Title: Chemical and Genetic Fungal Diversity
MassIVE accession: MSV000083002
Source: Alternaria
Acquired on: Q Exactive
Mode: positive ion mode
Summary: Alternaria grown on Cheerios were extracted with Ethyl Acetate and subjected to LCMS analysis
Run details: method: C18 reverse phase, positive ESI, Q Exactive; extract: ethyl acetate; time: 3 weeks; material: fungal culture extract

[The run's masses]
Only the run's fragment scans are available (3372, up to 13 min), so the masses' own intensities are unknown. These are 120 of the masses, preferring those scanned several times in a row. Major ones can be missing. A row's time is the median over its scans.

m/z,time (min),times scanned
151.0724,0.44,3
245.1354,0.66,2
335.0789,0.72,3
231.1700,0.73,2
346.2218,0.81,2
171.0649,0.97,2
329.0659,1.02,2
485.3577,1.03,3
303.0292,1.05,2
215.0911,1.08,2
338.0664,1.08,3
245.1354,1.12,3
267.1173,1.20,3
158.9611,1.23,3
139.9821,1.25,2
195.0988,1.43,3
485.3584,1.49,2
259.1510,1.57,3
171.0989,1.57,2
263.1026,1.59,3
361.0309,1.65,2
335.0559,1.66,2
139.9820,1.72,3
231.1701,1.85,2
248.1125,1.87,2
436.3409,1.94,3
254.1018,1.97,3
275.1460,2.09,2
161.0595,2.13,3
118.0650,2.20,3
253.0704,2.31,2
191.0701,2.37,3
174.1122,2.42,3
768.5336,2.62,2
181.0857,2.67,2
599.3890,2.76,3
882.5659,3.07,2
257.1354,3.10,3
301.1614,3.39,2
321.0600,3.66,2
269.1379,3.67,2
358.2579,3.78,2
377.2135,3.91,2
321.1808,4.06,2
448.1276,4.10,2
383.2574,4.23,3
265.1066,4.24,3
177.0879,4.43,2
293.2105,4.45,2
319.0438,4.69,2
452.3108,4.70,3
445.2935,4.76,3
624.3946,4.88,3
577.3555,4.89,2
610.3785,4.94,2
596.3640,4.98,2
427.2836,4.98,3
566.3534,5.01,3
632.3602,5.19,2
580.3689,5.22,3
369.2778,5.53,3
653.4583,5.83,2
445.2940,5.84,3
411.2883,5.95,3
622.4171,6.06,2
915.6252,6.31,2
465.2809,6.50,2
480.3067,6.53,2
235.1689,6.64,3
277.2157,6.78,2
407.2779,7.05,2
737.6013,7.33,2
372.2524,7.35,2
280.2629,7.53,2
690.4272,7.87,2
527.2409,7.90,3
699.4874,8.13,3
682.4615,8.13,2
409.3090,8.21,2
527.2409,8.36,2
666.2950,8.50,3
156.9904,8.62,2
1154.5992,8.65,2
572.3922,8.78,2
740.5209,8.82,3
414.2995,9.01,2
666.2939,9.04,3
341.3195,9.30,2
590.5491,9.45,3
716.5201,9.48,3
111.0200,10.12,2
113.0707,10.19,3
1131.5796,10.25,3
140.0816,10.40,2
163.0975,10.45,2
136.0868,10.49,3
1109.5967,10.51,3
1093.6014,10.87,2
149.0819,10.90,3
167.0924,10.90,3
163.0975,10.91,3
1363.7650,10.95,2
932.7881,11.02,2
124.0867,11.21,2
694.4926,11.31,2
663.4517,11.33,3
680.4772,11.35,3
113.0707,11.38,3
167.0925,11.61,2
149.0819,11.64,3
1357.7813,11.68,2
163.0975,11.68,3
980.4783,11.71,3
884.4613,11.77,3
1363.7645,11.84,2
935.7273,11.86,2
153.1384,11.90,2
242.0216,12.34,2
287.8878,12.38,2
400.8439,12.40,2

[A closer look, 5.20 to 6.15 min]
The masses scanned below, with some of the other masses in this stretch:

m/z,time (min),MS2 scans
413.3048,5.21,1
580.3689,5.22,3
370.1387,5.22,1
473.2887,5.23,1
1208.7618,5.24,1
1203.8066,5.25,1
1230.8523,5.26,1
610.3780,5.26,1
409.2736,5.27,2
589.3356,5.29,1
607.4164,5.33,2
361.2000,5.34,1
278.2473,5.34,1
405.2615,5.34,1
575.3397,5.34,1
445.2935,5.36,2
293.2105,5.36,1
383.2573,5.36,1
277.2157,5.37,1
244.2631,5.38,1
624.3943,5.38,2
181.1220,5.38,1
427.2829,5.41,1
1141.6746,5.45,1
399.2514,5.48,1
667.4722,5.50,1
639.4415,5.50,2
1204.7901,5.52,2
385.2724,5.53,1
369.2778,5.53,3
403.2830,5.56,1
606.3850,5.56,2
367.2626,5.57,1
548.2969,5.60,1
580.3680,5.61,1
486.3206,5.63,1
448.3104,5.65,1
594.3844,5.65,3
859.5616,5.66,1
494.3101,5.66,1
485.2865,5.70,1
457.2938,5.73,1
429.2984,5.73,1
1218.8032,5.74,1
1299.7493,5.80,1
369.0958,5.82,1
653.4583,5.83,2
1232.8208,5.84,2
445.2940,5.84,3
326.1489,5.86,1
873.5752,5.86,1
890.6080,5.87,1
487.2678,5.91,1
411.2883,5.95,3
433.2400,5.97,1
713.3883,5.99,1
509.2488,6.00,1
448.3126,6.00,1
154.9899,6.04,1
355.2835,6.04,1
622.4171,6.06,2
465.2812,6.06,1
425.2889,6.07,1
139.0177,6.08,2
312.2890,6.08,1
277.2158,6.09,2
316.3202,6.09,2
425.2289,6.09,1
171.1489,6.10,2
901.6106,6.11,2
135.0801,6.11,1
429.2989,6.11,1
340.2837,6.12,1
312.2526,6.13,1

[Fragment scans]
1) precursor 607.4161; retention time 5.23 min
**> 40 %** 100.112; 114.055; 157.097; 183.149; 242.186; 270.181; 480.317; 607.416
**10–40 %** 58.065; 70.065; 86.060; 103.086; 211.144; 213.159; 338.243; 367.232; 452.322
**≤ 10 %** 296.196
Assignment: C31H55N6O6+; most likely C31H54N6O6 as [M+H]+. No structure assigned. Estimated probability 0.99.
Fragment ions: m/z 58.065 C3H8N+; m/z 70.065 C4H8N+; m/z 86.060 C4H8NO+; m/z 100.112 C6H14N+; m/z 103.086 C4H11N2O+; m/z 114.055 C5H8NO2+; m/z 157.097 C7H13N2O2+; m/z 183.149 C10H19N2O+; m/z 211.144 C11H19N2O2+; m/z 213.159 C11H21N2O2+; m/z 242.186 C12H24N3O2+; m/z 270.181 C13H24N3O3+; m/z 296.196 C15H26N3O3+; m/z 338.243 C18H32N3O3+; m/z 367.232 C18H31N4O4+; m/z 452.322 C23H42N5O4+; m/z 480.317 C24H42N5O5+; m/z 607.416 precursor

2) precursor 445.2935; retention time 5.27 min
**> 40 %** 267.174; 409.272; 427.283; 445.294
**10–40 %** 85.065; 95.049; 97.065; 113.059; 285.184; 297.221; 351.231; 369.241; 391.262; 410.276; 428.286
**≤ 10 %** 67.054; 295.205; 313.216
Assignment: The ion is C27H41O5+. Estimated probability 1.00.
Fragment ions: m/z 67.054 C5H7+; m/z 85.065 C5H9O+; m/z 95.049 C6H7O+; m/z 97.065 C6H9O+; m/z 113.059 C6H9O2+; m/z 267.174 C19H23O+; m/z 285.184 C19H25O2+; m/z 295.205 C21H27O+; m/z 297.221 C21H29O+; m/z 313.216 C21H29O2+; m/z 351.231 C24H31O2+; m/z 369.241 C24H33O3+ (C3H8O2 lost); m/z 391.262 C27H35O2+ (3 H2O lost); m/z 409.272 C27H37O3+ (2 H2O lost); m/z 427.283 C27H39O4+ (H2O lost); m/z 445.294 precursor

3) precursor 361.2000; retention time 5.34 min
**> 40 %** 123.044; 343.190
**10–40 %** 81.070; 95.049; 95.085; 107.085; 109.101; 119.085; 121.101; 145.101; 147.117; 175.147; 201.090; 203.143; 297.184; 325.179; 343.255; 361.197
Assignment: The ion is C21H29O5+. Estimated probability 1.00. Class: Prenol lipids.
Fragment ions: m/z 81.070 C6H9+; m/z 95.049 C6H7O+; m/z 95.085 C7H11+; m/z 107.085 C8H11+; m/z 109.101 C8H13+; m/z 119.085 C9H11+; m/z 121.101 C9H13+; m/z 123.044 C7H7O2+; m/z 145.101 C11H13+; m/z 147.117 C11H15+; m/z 175.147 C13H19+; m/z 201.090 C13H13O2+; m/z 203.143 C14H19O+; m/z 297.184 C20H25O2+ (CH2O2 + H2O lost); m/z 325.179 C21H25O3+ (2 H2O lost); m/z 343.190 C21H27O4+ (H2O lost); m/z 361.197 precursor

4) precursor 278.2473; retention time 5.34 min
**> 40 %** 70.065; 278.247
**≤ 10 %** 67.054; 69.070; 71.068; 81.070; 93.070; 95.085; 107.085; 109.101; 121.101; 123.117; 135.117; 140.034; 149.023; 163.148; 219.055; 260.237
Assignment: C18H32NO+; most likely C18H31NO as [M+H]+. No structure assigned. Estimated probability 0.73.
Fragment ions: m/z 67.054 C5H7+; m/z 70.065 C4H8N+; m/z 81.070 C6H9+; m/z 95.085 C7H11+; m/z 278.247 precursor

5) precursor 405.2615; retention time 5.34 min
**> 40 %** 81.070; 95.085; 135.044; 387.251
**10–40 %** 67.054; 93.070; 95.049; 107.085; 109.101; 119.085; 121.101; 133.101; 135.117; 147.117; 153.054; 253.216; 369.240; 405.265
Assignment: The ion is C24H37O5+. This ion alone may not settle the call. Estimated probability 0.95.
Fragment ions: m/z 67.054 C5H7+; m/z 81.070 C6H9+; m/z 93.070 C7H9+; m/z 95.049 C6H7O+; m/z 95.085 C7H11+; m/z 107.085 C8H11+; m/z 109.101 C8H13+; m/z 119.085 C9H11+; m/z 121.101 C9H13+; m/z 133.101 C10H13+; m/z 135.044 C8H7O2+; m/z 135.117 C10H15+; m/z 147.117 C11H15+; m/z 153.054 C8H9O3+; m/z 253.216 C16H29O2+; m/z 387.251 C24H35O4+ (H2O lost); m/z 405.265 precursor

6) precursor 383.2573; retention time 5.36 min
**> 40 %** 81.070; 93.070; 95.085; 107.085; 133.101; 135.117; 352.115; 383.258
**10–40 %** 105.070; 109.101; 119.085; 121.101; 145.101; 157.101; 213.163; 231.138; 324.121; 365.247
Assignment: The ion is C25H35O3+. Estimated probability 1.00.
Fragment ions: m/z 81.070 C6H9+; m/z 93.070 C7H9+; m/z 95.085 C7H11+; m/z 105.070 C8H9+; m/z 107.085 C8H11+; m/z 109.101 C8H13+; m/z 119.085 C9H11+; m/z 121.101 C9H13+; m/z 133.101 C10H13+; m/z 135.117 C10H15+; m/z 145.101 C11H13+; m/z 157.101 C12H13+; m/z 213.163 C16H21+; m/z 231.138 C15H19O2+; m/z 365.247 C25H33O2+ (H2O lost); m/z 383.258 precursor

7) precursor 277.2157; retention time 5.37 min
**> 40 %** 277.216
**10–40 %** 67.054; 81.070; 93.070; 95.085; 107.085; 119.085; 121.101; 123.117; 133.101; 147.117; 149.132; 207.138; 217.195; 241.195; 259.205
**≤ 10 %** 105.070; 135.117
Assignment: Level 4: C18H29O2+.
Fragment ions: m/z 67.054 C5H7+; m/z 81.070 C6H9+; m/z 93.070 C7H9+; m/z 95.085 C7H11+; m/z 105.070 C8H9+; m/z 107.085 C8H11+; m/z 119.085 C9H11+; m/z 121.101 C9H13+; m/z 123.117 C9H15+; m/z 133.101 C10H13+; m/z 135.117 C10H15+; m/z 147.117 C11H15+; m/z 149.132 C11H17+; m/z 207.138 C13H19O2+ (C5H10 lost); m/z 217.195 C16H25+ (C2H4O2 lost); m/z 241.195 C18H25+ (2 H2O lost); m/z 259.205 C18H27O+ (H2O lost); m/z 277.216 precursor

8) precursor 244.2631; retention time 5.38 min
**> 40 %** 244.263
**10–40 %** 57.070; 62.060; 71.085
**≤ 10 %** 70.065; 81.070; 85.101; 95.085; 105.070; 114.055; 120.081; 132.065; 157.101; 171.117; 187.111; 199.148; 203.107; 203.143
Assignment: C15H34NO+; most likely C15H33NO as [M+H]+. No structure assigned. Estimated probability 0.96.
Fragment ions: m/z 57.070 C4H9+; m/z 62.060 C2H8NO+; m/z 70.065 C4H8N+; m/z 71.085 C5H11+; m/z 85.101 C6H13+; m/z 244.263 precursor
Candidates for C15H33NO [M+H]+, with the chance of each: 15% 2-(tridecan-2-ylamino)ethanol, CCCCCCCCCCCC(C)NCCO; 85% something else

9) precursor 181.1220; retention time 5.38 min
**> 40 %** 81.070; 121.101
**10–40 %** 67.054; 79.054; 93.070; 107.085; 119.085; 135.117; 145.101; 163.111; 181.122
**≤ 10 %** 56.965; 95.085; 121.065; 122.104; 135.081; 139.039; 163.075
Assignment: C11H17O2+; most likely C11H16O2 as [M+H]+. No structure assigned. Estimated probability 0.83.
Fragment ions: m/z 67.054 C5H7+; m/z 79.054 C6H7+; m/z 81.070 C6H9+; m/z 93.070 C7H9+ (C4H8O2 lost); m/z 95.085 C7H11+ (C4H6O2 lost); m/z 107.085 C8H11+ (C3H6O2 lost); m/z 119.085 C9H11+ (C2H6O2 lost); m/z 121.065 C8H9O+ (C3H8O lost); m/z 121.101 C9H13+ (C2H4O2 lost); m/z 135.081 C9H11O+ (C2H6O lost); m/z 135.117 C10H15+ (CH2O2 lost); m/z 145.101 C11H13+ (2 H2O lost); m/z 163.111 C11H15O+ (H2O lost); m/z 181.122 precursor

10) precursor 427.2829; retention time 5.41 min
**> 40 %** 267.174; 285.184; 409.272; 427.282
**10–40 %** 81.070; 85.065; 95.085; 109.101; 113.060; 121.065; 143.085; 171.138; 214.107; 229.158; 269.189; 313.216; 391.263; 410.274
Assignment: The ion is C27H39O4+. Estimated probability 0.99. Class: Steroids and steroid derivatives.
Fragment ions: m/z 81.070 C6H9+; m/z 85.065 C5H9O+; m/z 95.085 C7H11+; m/z 109.101 C8H13+; m/z 113.060 C6H9O2+; m/z 121.065 C8H9O+; m/z 143.085 C11H11+; m/z 171.138 C10H19O2+; m/z 229.158 C16H21O+; m/z 267.174 C19H23O+; m/z 269.189 C19H25O+; m/z 285.184 C19H25O2+; m/z 313.216 C21H29O2+; m/z 391.263 C27H35O2+ (2 H2O lost); m/z 409.272 C27H37O3+ (H2O lost); m/z 427.282 precursor

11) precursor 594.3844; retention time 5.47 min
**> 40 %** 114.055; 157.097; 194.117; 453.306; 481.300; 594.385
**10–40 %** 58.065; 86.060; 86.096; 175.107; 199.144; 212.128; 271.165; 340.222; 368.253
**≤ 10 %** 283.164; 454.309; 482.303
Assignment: The ion is C30H52N5O7+. Estimated probability 1.00. Class: Peptidomimetics.
Fragment ions: m/z 58.065 C3H8N+; m/z 86.060 C4H8NO+; m/z 86.096 C5H12N+; m/z 114.055 C5H8NO2+; m/z 157.097 C7H13N2O2+; m/z 175.107 C7H15N2O3+; m/z 194.117 C11H16NO2+; m/z 199.144 C10H19N2O2+; m/z 212.128 C11H18NO3+; m/z 271.165 C13H23N2O4+; m/z 283.164 C14H23N2O4+; m/z 340.222 C17H30N3O4+; m/z 368.253 C19H34N3O4+; m/z 453.306 C23H41N4O5+; m/z 481.300 C24H41N4O6+; m/z 594.385 precursor

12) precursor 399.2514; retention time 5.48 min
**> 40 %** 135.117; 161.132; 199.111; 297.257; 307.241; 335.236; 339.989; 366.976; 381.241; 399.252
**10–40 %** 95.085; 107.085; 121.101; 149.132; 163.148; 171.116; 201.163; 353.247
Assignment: The ion is C25H35O4+. Estimated probability 1.00.
Fragment ions: m/z 95.085 C7H11+; m/z 107.085 C8H11+; m/z 121.101 C9H13+; m/z 135.117 C10H15+; m/z 149.132 C11H17+; m/z 161.132 C12H17+; m/z 163.148 C12H19+; m/z 171.116 C13H15+; m/z 199.111 C14H15O+; m/z 201.163 C15H21+; m/z 297.257 C22H33+; m/z 307.241 C23H31+ (C2H4O4 lost); m/z 335.236 C24H31O+ (CH2O2 + H2O lost); m/z 353.247 C24H33O2+ (CH2O2 lost); m/z 381.241 C25H33O3+ (H2O lost); m/z 399.252 precursor

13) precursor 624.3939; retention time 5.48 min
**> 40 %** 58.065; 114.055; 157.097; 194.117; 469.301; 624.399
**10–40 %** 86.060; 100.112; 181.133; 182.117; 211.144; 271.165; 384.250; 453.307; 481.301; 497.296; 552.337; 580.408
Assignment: C31H54N5O8+; most likely C31H53N5O8 as [M+H]+. No structure assigned. Estimated probability 0.94. Class: Peptidomimetics.
Fragment ions: m/z 58.065 C3H8N+; m/z 86.060 C4H8NO+; m/z 100.112 C6H14N+; m/z 114.055 C5H8NO2+; m/z 157.097 C7H13N2O2+; m/z 181.133 C10H17N2O+; m/z 182.117 C10H16NO2+; m/z 194.117 C11H16NO2+; m/z 211.144 C11H19N2O2+; m/z 271.165 C13H23N2O4+; m/z 453.307 C23H41N4O5+; m/z 469.301 C23H41N4O6+; m/z 481.301 C24H41N4O6+; m/z 497.296 C24H41N4O7+; m/z 552.337 C27H46N5O7+ (C4H8O lost); m/z 624.399 precursor

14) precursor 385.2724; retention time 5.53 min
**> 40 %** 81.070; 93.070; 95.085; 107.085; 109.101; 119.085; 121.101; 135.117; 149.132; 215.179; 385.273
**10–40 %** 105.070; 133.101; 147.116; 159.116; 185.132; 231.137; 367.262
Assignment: The ion is C25H37O3+. Estimated probability 1.00. Class: Prenol lipids.
Fragment ions: m/z 81.070 C6H9+; m/z 93.070 C7H9+; m/z 95.085 C7H11+; m/z 105.070 C8H9+; m/z 107.085 C8H11+; m/z 109.101 C8H13+; m/z 119.085 C9H11+; m/z 121.101 C9H13+; m/z 133.101 C10H13+; m/z 135.117 C10H15+; m/z 147.116 C11H15+; m/z 149.132 C11H17+; m/z 159.116 C12H15+; m/z 185.132 C14H17+; m/z 215.179 C16H23+; m/z 231.137 C15H19O2+; m/z 367.262 C25H35O2+ (H2O lost); m/z 385.273 precursor

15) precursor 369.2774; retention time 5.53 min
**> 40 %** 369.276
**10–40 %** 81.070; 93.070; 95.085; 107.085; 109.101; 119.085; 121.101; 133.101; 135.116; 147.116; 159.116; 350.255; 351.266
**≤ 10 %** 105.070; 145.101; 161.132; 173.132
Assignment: The ion is C25H37O2+. Estimated probability 1.00.
Fragment ions: m/z 81.070 C6H9+; m/z 93.070 C7H9+; m/z 95.085 C7H11+; m/z 105.070 C8H9+; m/z 107.085 C8H11+; m/z 109.101 C8H13+; m/z 119.085 C9H11+; m/z 121.101 C9H13+; m/z 133.101 C10H13+; m/z 135.116 C10H15+; m/z 145.101 C11H13+; m/z 147.116 C11H15+; m/z 159.116 C12H15+; m/z 161.132 C12H17+; m/z 173.132 C13H17+; m/z 369.276 precursor

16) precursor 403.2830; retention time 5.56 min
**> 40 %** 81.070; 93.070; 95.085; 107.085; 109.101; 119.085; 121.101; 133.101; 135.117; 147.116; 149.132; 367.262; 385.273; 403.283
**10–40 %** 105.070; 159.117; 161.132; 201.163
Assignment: Tentatively terpestacin, CC1=CCC2(C)C(=O)C(O)=C(C(C)CO)C2CC=C(C)C(O)CCC(C)=CCC1 (C25H38O4, [M+H]+). Estimated probability 0.51.
Fragment ions: m/z 81.070 C6H9+; m/z 93.070 C7H9+; m/z 95.085 C7H11+; m/z 105.070 C8H9+; m/z 107.085 C8H11+; m/z 109.101 C8H13+; m/z 119.085 C9H11+; m/z 121.101 C9H13+; m/z 133.101 C10H13+; m/z 135.117 C10H15+; m/z 147.116 C11H15+; m/z 149.132 C11H17+; m/z 159.117 C12H15+; m/z 161.132 C12H17+; m/z 201.163 C15H21+; m/z 367.262 C25H35O2+ (2 H2O lost); m/z 385.273 C25H37O3+ (H2O lost); m/z 403.283 precursor
Candidates for C25H38O4 [M+H]+, with the chance of each: 51% terpestacin, CC1=CCC2(C)C(=O)C(O)=C(C(C)CO)C2CC=C(C)C(O)CCC(C)=CCC1; 49% something else

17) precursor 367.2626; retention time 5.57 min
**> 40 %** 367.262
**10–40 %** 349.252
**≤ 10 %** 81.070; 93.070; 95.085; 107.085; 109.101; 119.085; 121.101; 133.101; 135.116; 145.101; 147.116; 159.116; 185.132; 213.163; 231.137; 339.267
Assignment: Comes out with scan 16, and together they fit one molecule, C25H38O4, as [M+H]+ there and [M+H-2H2O]+ here. The ion is then C25H35O2+.
Fragment ions: m/z 81.070 C6H9+; m/z 93.070 C7H9+; m/z 95.085 C7H11+; m/z 107.085 C8H11+; m/z 109.101 C8H13+; m/z 119.085 C9H11+; m/z 121.101 C9H13+; m/z 133.101 C10H13+; m/z 135.116 C10H15+; m/z 145.101 C11H13+; m/z 147.116 C11H15+; m/z 159.116 C12H15+; m/z 185.132 C14H17+; m/z 213.163 C16H21+; m/z 231.137 C15H19O2+; m/z 339.267 C24H35O+ (CO lost); m/z 349.252 C25H33O+ (H2O lost); m/z 367.262 precursor

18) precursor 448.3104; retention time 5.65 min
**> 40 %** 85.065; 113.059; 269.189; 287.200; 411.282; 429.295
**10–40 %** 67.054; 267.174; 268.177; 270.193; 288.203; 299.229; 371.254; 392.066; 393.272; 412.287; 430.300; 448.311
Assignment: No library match. No confident formula. By mass alone: 113.059 C6H9O2+, 85.065 C5H9O+, 67.054 C5H7+.

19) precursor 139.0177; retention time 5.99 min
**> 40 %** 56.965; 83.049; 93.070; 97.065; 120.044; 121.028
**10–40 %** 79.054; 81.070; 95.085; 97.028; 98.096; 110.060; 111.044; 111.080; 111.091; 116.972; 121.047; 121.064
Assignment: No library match. No confident formula.

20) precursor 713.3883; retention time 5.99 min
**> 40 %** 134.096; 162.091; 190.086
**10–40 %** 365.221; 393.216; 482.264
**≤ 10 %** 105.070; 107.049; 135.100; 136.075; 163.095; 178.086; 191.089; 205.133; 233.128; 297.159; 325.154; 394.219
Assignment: Best ion formula, uncertain: C41H53N4O7+. Estimated probability 0.56.
Fragment ions: m/z 105.070 C8H9+; m/z 107.049 C7H7O+; m/z 134.096 C9H12N+; m/z 136.075 C8H10NO+; m/z 162.091 C10H12NO+; m/z 190.086 C11H12NO2+; m/z 205.133 C12H17N2O+; m/z 233.128 C13H17N2O2+; m/z 325.154 C19H21N2O3+; m/z 365.221 C23H29N2O2+; m/z 393.216 C24H29N2O3+; m/z 482.264 C27H36N3O5+

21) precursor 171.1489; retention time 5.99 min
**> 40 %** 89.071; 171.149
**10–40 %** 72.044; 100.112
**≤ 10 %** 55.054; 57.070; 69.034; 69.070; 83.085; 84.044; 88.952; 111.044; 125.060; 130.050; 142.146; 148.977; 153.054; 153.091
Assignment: C9H19N2O+; most likely C9H18N2O as [M+H]+. No structure assigned. This scan alone may not settle the call. Estimated probability 0.78.
Fragment ions: m/z 55.054 C4H7+; m/z 57.070 C4H9+; m/z 69.034 C4H5O+; m/z 69.070 C5H9+; m/z 72.044 C3H6NO+ (C6H13N lost); m/z 83.085 C6H11+ (C3H8N2O lost); m/z 84.044 C4H6NO+ (C5H13N lost); m/z 89.071 C3H9N2O+ (C6H10 lost); m/z 100.112 C6H14N+ (C3H5NO lost); m/z 171.149 precursor

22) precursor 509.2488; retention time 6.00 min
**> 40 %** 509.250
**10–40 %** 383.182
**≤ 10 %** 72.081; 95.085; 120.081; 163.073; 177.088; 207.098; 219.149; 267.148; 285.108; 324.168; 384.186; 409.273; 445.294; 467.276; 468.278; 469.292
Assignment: Best ion formula, uncertain: C28H38NaO7+. This scan alone may not settle the call. Estimated probability 0.59.
Fragment ions: m/z 95.085 C7H11+; m/z 163.073 C8H12NaO2+; m/z 177.088 C9H14NaO2+; m/z 207.098 C10H16NaO3+; m/z 383.182 C21H28NaO5+; m/z 509.250 precursor

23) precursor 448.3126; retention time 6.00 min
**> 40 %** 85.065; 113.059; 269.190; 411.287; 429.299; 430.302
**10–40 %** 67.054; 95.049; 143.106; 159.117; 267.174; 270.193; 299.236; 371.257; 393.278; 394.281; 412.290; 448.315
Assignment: Best ion formula, uncertain: C27H43O5+. The selected precursor is its M+1 isotope peak. Estimated probability 0.76.

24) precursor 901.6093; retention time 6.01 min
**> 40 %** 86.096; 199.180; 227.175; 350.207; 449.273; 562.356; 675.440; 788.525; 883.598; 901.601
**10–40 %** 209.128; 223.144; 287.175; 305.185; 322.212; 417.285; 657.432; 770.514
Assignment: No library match. No confident formula. Precursor loses H2O to 883.598. By mass alone: 86.096 C5H12N+.

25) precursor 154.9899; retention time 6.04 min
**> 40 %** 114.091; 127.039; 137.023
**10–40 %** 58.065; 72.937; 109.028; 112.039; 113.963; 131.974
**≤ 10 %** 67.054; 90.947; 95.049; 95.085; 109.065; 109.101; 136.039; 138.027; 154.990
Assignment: Likely iron adduct ion: FeC4H7N2O+. This scan alone may not settle the call. Estimated probability 0.91.

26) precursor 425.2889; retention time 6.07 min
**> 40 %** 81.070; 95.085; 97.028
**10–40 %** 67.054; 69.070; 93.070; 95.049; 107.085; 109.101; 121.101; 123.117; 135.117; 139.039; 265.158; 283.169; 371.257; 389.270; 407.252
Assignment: C24H41O6+; most likely C24H40O6 as [M+H]+. No structure assigned. Estimated probability 0.74.
Fragment ions: m/z 67.054 C5H7+; m/z 69.070 C5H9+; m/z 81.070 C6H9+; m/z 93.070 C7H9+; m/z 95.049 C6H7O+; m/z 95.085 C7H11+; m/z 97.028 C5H5O2+; m/z 107.085 C8H11+; m/z 109.101 C8H13+; m/z 121.101 C9H13+; m/z 123.117 C9H15+; m/z 135.117 C10H15+; m/z 139.039 C7H7O3+; m/z 371.257 C24H35O3+ (3 H2O lost)

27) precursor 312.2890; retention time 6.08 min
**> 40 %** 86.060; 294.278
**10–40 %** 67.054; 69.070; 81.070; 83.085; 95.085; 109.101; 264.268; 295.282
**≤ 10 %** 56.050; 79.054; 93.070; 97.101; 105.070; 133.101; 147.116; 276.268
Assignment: A weak lead: SPB 19:2;O2, C19H37NO2, [M+H]+. Estimated probability 0.88.
Fragment ions: m/z 56.050 C3H6N+; m/z 67.054 C5H7+; m/z 69.070 C5H9+; m/z 79.054 C6H7+; m/z 81.070 C6H9+; m/z 83.085 C6H11+; m/z 86.060 C4H8NO+; m/z 93.070 C7H9+; m/z 95.085 C7H11+; m/z 97.101 C7H13+; m/z 105.070 C8H9+; m/z 109.101 C8H13+; m/z 133.101 C10H13+; m/z 147.116 C11H15+; m/z 264.268 C18H34N+ (CH4O2 lost); m/z 276.268 C19H34N+ (2 H2O lost); m/z 294.278 C19H36NO+ (H2O lost)

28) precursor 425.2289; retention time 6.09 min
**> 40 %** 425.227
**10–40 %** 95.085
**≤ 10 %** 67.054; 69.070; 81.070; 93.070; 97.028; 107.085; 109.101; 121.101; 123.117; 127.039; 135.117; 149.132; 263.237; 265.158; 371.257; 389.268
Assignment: C24H34NaO5+; most likely C24H34O5 as [M+Na]+. No structure assigned. This scan alone may not settle the call. Estimated probability 0.76.
Fragment ions: m/z 67.054 C5H7+; m/z 69.070 C5H9+; m/z 81.070 C6H9+; m/z 93.070 C7H9+; m/z 95.085 C7H11+; m/z 97.028 C5H5O2+; m/z 107.085 C8H11+; m/z 109.101 C8H13+; m/z 121.101 C9H13+; m/z 123.117 C9H15+; m/z 127.039 C6H7O3+; m/z 135.117 C10H15+; m/z 149.132 C11H17+; m/z 263.237 C18H31O+; m/z 265.158 C19H21O+; m/z 425.227 precursor
Candidates for C24H34O5 [M+Na]+, with the chance of each: 14% Gamabufotalin, CC12CCC(O)CC1CCC1C2C(O)CC2(C)C(c3ccc(=O)oc3)CCC12O; 7% Telocinobufagin, CC12CCC(O)CC1(O)CCC1C2CCC2(C)C(c3ccc(=O)oc3)CCC12O; 79% something else

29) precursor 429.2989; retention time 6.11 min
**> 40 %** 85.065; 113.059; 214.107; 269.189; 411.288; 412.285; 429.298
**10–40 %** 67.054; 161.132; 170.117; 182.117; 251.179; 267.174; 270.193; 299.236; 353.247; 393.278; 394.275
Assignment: C27H41O4+; most likely C27H40O4 as [M+H]+. No structure assigned. Estimated probability 0.80. Class: Steroids and steroid derivatives.
Fragment ions: m/z 67.054 C5H7+; m/z 85.065 C5H9O+; m/z 113.059 C6H9O2+; m/z 161.132 C12H17+; m/z 251.179 C19H23+; m/z 267.174 C19H23O+; m/z 269.189 C19H25O+; m/z 299.236 C21H31O+; m/z 353.247 C24H33O2+ (C3H8O2 lost); m/z 393.278 C27H37O2+ (2 H2O lost); m/z 411.288 C27H39O3+ (H2O lost); m/z 429.298 precursor

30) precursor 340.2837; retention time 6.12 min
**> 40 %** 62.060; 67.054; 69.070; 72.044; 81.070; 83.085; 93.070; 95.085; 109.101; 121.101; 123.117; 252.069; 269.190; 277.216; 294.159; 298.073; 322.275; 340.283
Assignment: C20H38NO3+; most likely C20H37NO3 as [M+H]+. No structure assigned. Estimated probability 0.89.
Fragment ions: m/z 62.060 C2H8NO+; m/z 67.054 C5H7+; m/z 69.070 C5H9+; m/z 72.044 C3H6NO+; m/z 81.070 C6H9+; m/z 83.085 C6H11+; m/z 93.070 C7H9+; m/z 95.085 C7H11+; m/z 109.101 C8H13+; m/z 121.101 C9H13+; m/z 123.117 C9H15+; m/z 277.216 C18H29O2+; m/z 322.275 C20H36NO2+ (H2O lost); m/z 340.283 precursor

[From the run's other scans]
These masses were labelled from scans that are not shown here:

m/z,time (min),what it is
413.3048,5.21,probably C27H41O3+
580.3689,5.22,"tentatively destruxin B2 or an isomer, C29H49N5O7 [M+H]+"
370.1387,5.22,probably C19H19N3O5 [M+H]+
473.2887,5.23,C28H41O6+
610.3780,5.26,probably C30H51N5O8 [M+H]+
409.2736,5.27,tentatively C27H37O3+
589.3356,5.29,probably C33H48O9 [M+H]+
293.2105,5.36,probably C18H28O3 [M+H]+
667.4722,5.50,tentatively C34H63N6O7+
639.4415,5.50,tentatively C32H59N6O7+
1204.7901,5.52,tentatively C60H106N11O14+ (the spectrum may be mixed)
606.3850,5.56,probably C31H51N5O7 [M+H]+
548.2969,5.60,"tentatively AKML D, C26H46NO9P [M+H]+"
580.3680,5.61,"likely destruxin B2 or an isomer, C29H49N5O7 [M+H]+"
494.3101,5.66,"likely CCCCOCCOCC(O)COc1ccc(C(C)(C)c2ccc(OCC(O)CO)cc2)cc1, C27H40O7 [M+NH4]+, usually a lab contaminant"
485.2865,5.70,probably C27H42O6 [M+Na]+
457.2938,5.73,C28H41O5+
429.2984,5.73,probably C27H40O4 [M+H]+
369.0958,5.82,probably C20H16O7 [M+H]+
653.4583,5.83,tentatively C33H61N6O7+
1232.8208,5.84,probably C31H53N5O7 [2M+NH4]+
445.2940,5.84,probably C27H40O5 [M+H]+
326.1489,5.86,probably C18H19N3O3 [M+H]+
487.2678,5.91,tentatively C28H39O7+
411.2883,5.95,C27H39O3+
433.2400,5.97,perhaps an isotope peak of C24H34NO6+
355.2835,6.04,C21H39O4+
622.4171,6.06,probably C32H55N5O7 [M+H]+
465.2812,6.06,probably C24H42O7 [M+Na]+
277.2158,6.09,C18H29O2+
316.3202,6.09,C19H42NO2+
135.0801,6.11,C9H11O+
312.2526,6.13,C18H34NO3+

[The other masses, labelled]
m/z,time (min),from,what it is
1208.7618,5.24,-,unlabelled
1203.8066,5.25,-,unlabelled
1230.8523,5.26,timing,probably [2M+NH4]+ of the molecule that gives 607.4164 (C31H54N6O6)
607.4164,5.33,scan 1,probably C31H54N6O6 [M+H]+
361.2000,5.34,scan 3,C21H29O5+
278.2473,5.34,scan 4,probably C18H31NO [M+H]+
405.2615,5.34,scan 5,probably C24H37O5+
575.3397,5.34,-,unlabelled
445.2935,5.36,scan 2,C27H41O5+
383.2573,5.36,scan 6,C25H35O3+
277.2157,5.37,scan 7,C18H29O2+
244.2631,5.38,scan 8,probably C15H33NO [M+H]+
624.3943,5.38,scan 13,probably C31H53N5O8 [M+H]+
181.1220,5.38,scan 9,probably C11H16O2 [M+H]+
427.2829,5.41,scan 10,C27H39O4+
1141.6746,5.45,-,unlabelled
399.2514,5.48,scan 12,C25H35O4+
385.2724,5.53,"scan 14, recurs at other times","C25H37O3+ (perhaps background, or a peak's tail)"
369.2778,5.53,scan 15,C25H37O2+
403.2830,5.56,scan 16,"tentatively terpestacin, C25H38O4 [M+H]+"
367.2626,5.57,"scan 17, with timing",probably [M+H-2H2O]+ of the molecule that gives 403.2830 (tentatively terpestacin)
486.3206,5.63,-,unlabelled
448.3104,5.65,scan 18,unlabelled
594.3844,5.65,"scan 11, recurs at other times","C30H52N5O7+ (perhaps background, or a peak's tail)"
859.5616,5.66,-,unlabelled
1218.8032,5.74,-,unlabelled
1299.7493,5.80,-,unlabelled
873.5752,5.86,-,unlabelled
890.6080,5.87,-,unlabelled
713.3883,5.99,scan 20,tentatively C41H53N4O7+
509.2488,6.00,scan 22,tentatively C28H38NaO7+
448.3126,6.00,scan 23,perhaps an isotope peak of C27H43O5+
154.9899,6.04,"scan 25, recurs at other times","probably an iron adduct ion (perhaps background, or a peak's tail)"
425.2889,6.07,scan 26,probably C24H40O6 [M+H]+
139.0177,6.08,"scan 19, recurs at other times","unlabelled (perhaps background, or a peak's tail)"
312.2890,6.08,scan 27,"tentatively SPB 19:2;O2, C19H37NO2 [M+H]+"
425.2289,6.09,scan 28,probably C24H34O5 [M+Na]+
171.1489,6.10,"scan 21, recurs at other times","probably C9H18N2O [M+H]+ (perhaps background, or a peak's tail)"
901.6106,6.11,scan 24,unlabelled
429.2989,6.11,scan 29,probably C27H40O4 [M+H]+
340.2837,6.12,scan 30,probably C20H37NO3 [M+H]+

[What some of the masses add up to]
- At 5.33 min, 2 masses probably come from one molecule, C31H54N6O6: 607.4164 [M+H]+ and 1230.8523 [2M+NH4]+.
- At 5.56 min, 2 masses probably come from one molecule, tentatively terpestacin (C25H38O4): 403.2830 [M+H]+ and 367.2626 [M+H-2H2O]+.